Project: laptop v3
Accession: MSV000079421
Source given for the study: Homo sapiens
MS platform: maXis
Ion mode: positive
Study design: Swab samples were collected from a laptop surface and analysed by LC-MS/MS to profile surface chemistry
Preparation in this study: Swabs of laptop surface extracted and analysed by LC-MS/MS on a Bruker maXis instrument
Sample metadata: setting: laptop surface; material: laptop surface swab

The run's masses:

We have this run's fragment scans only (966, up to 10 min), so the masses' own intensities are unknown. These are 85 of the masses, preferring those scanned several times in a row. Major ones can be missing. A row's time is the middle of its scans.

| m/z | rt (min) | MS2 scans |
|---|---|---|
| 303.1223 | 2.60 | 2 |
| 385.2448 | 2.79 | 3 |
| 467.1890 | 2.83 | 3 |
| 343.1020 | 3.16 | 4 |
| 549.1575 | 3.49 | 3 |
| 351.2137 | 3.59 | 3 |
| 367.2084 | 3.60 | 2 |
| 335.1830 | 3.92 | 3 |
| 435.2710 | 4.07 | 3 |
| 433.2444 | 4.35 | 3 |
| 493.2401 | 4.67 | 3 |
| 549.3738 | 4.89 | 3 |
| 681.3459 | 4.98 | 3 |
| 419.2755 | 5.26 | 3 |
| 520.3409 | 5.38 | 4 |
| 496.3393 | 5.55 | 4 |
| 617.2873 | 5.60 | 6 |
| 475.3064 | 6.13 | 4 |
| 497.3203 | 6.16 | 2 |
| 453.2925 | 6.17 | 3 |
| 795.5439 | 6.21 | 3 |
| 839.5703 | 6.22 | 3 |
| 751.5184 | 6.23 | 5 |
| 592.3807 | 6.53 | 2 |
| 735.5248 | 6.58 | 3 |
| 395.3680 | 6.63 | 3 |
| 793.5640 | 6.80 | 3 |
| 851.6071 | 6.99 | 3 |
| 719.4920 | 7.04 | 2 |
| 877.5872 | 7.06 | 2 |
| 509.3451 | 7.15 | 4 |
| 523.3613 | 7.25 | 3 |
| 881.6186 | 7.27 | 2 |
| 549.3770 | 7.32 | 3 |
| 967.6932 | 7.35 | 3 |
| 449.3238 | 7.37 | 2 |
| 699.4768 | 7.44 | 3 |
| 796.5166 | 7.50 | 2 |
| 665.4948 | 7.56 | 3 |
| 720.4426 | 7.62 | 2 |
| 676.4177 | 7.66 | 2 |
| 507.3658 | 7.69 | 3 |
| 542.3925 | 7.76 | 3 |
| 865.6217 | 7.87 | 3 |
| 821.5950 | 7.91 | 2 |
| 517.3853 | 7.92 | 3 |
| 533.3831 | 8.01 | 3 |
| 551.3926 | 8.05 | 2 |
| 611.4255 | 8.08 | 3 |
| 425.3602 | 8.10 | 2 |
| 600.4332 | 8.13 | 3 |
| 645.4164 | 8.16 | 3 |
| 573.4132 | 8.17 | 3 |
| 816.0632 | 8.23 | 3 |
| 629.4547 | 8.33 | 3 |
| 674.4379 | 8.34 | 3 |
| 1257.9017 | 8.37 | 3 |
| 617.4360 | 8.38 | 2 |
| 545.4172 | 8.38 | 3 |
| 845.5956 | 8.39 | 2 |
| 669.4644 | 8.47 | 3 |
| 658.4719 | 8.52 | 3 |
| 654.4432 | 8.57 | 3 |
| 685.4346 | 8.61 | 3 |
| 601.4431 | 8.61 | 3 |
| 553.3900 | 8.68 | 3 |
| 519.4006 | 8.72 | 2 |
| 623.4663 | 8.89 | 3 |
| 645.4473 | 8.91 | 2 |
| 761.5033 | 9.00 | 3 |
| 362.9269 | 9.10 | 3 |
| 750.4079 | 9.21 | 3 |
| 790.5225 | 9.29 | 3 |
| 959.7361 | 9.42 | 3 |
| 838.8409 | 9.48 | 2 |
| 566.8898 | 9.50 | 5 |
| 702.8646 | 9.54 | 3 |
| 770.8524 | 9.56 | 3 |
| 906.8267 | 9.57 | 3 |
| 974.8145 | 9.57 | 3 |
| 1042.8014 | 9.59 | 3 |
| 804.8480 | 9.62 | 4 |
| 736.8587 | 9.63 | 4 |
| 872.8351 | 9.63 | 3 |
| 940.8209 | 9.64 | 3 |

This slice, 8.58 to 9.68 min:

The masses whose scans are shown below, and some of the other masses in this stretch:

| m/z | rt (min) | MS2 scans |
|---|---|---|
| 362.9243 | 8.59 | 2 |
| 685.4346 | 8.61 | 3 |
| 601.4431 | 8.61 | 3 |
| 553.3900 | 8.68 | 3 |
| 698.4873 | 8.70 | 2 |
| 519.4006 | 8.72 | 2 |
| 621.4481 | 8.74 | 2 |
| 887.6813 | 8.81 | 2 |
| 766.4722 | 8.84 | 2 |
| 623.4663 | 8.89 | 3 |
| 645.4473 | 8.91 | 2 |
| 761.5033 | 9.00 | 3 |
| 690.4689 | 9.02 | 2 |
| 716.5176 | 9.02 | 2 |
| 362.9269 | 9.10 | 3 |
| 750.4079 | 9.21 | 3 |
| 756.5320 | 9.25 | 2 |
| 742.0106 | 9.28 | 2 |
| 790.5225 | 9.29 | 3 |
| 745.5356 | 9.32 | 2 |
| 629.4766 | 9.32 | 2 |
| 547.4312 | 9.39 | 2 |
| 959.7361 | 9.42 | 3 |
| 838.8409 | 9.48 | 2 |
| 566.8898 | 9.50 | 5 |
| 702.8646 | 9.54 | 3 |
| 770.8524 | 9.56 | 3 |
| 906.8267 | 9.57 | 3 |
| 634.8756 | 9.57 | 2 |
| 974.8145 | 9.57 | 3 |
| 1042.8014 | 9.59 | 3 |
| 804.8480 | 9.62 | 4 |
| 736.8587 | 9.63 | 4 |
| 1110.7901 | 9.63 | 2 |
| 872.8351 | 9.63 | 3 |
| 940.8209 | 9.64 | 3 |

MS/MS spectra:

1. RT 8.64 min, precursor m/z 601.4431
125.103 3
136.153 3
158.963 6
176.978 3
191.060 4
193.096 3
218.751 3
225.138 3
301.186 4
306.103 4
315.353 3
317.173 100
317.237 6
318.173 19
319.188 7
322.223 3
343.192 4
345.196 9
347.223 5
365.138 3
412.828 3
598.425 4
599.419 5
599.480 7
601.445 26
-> Ion formula probably C37H61O6+. This scan alone may not settle the call. Estimated probability 0.80.
Annotated peaks:
  317.173 = C19H25O4+
  343.192 = C21H27O4+
  347.223 = C21H31O4+
  601.445 = C37H61O6+ precursor

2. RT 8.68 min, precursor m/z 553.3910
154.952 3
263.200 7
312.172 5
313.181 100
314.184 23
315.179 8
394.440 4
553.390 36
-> Ion formula probably C30H58NaO5S+. Estimated probability 0.67.
Annotated peaks:
  263.200 = C17H27O2+
  313.181 = C15H30NaO3S+
  553.390 = C30H58NaO5S+ precursor
Candidates for C30H58O5S [M+Na]+, with the chance of each:
  Didodecyl 3,3'-sulphinylbispropionate, CCCCCCCCCCCCOC(=O)CC[S+]([O-])CCC(=O)OCCCCCCCCCCCC, p=35%
  something else, p=65%

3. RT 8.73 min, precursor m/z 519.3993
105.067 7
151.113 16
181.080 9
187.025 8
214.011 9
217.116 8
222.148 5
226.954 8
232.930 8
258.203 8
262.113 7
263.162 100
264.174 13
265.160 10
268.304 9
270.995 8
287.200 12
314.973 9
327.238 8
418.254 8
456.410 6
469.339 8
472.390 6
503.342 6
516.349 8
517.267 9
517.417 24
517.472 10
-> Ion formula probably C30H56NaO5+. This scan alone may not settle the call. Estimated probability 0.60.
Annotated peaks:
  263.162 = C14H24NaO3+

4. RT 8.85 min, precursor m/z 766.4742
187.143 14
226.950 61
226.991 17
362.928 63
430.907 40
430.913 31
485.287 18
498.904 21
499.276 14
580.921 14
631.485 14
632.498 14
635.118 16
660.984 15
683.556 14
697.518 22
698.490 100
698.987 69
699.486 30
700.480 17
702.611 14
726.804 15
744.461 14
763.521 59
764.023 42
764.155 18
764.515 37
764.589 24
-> Ion formula probably C41H68NO12+. Much of the strong signal is not assigned to this ion.

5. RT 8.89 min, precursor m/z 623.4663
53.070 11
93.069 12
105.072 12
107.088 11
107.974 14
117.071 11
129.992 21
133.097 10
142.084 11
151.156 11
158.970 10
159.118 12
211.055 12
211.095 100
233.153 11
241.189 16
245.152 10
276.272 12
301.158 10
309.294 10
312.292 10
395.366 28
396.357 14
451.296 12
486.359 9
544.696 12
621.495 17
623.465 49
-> Small ions: 133.097 C5H13N2O2+, 117.071 C9H9+. No confident formula. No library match.

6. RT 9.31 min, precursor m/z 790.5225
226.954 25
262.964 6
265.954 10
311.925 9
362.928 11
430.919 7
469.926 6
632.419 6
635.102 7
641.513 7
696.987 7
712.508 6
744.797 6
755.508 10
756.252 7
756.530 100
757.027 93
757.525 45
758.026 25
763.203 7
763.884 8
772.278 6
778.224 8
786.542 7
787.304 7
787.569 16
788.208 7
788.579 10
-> Ion formula probably C41H77NO11P+.

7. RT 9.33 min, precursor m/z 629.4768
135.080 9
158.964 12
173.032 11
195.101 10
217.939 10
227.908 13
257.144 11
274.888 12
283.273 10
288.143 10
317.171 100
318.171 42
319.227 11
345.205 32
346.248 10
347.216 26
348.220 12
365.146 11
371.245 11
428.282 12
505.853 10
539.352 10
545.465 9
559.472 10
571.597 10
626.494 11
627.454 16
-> Ion formula probably C39H65O6+. This scan alone may not settle the call. Much of the strong signal is not assigned to this ion.

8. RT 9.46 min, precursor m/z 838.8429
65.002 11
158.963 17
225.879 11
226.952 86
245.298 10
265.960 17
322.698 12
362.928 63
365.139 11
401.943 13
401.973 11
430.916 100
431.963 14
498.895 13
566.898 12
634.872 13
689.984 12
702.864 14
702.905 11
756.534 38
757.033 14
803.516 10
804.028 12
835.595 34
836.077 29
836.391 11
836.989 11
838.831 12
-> Likely salt cluster ion. This scan alone may not settle the call. Estimated probability 0.80.

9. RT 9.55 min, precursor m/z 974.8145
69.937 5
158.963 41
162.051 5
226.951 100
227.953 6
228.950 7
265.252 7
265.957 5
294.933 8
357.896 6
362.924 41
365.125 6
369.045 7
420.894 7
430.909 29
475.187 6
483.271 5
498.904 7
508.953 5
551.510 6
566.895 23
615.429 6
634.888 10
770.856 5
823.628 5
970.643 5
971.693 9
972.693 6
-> Ion formula probably C63H108NO6+. Much of the strong signal is not assigned to this ion.

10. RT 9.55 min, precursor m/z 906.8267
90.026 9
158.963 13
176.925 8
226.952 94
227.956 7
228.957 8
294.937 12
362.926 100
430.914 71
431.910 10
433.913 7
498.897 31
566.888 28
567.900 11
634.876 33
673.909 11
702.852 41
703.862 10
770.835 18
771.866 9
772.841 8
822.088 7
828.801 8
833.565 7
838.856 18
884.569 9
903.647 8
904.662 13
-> Likely salt cluster ion. This scan alone may not settle the call. Estimated probability 0.88.

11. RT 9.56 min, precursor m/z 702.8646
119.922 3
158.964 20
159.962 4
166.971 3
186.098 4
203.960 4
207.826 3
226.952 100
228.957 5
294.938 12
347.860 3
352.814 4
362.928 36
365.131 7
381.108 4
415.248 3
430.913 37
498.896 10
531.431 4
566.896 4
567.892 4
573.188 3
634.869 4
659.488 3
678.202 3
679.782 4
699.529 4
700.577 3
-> Likely salt cluster ion. Estimated probability 0.91.

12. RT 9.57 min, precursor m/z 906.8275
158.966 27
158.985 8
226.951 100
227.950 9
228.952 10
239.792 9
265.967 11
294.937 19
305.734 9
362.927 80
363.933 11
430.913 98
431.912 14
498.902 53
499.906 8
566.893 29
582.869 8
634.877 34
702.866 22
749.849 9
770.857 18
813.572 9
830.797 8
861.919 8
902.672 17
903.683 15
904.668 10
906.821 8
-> Likely salt cluster ion. Estimated probability 0.64.

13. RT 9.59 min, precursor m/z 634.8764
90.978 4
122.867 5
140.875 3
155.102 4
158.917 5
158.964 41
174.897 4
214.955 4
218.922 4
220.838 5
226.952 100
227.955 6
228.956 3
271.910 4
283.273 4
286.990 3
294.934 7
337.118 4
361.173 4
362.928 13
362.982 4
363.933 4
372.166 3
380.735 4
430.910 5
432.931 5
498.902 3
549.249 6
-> Likely salt cluster ion. Estimated probability 0.80.

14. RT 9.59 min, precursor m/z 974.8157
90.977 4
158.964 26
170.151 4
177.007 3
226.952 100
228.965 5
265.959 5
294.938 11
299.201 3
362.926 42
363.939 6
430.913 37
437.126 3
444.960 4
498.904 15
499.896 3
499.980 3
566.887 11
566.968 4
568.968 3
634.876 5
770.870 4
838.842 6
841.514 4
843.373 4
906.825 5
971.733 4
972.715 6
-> Ion formula probably C63H108NO6+. This scan alone may not settle the call. Much of the strong signal is not assigned to this ion.

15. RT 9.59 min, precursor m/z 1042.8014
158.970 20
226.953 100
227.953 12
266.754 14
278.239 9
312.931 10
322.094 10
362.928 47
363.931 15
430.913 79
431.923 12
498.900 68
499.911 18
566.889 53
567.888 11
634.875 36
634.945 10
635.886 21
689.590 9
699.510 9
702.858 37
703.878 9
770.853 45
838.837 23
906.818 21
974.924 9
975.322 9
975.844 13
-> Ion formula probably C64H109NNaO8+. Another ion of the same compound would help confirm this. Much of the strong signal is not assigned to this ion.

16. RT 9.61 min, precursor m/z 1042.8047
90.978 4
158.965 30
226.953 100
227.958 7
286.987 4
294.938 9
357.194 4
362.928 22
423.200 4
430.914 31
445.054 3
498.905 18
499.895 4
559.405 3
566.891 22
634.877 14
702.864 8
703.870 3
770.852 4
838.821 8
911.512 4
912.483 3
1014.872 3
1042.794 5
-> Ion formula probably C64H109NNaO8+. Another ion of the same compound would help confirm this. Much of the strong signal is not assigned to this ion.

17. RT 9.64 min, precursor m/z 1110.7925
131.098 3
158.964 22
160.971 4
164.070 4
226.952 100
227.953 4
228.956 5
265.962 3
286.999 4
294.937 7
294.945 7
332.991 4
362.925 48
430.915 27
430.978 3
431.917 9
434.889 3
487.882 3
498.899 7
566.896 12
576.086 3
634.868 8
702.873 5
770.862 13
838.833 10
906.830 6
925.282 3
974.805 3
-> Likely salt cluster ion. Estimated probability 0.89.

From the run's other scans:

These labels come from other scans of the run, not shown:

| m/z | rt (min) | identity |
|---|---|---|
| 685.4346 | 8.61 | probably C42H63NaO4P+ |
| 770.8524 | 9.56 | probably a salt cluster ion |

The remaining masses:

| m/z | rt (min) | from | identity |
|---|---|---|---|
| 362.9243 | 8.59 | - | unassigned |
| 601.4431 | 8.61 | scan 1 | tentatively C37H61O6+ |
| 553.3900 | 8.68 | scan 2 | tentatively C30H58NaO5S+ |
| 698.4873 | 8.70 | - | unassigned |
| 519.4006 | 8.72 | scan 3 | tentatively C30H56NaO5+ |
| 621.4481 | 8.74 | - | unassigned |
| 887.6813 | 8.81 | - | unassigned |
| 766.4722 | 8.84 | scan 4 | tentatively C41H68NO12+ (the spectrum may be mixed) |
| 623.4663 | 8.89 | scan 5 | unassigned |
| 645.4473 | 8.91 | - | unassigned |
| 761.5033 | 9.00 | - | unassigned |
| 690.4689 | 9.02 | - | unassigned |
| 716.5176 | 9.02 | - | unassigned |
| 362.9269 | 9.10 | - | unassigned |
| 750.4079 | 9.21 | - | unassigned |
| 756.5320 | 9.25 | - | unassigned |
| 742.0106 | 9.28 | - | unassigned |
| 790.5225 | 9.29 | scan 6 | tentatively C41H77NO11P+ |
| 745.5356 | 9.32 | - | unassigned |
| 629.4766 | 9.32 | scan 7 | tentatively C39H65O6+ (the spectrum may be mixed) |
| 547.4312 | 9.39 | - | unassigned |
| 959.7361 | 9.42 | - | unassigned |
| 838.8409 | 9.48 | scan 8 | probably a salt cluster ion |
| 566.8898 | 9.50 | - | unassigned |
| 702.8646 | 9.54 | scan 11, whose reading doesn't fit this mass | unassigned |
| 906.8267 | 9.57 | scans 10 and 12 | probably a salt cluster ion |
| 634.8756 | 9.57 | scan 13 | probably a salt cluster ion |
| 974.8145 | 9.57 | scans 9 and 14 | tentatively C63H108NO6+ (the spectrum may be mixed) |
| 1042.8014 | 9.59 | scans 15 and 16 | tentatively C64H109NNaO8+ (the spectrum may be mixed) |
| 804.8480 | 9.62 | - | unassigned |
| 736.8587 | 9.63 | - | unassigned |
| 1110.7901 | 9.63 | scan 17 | probably a salt cluster ion |
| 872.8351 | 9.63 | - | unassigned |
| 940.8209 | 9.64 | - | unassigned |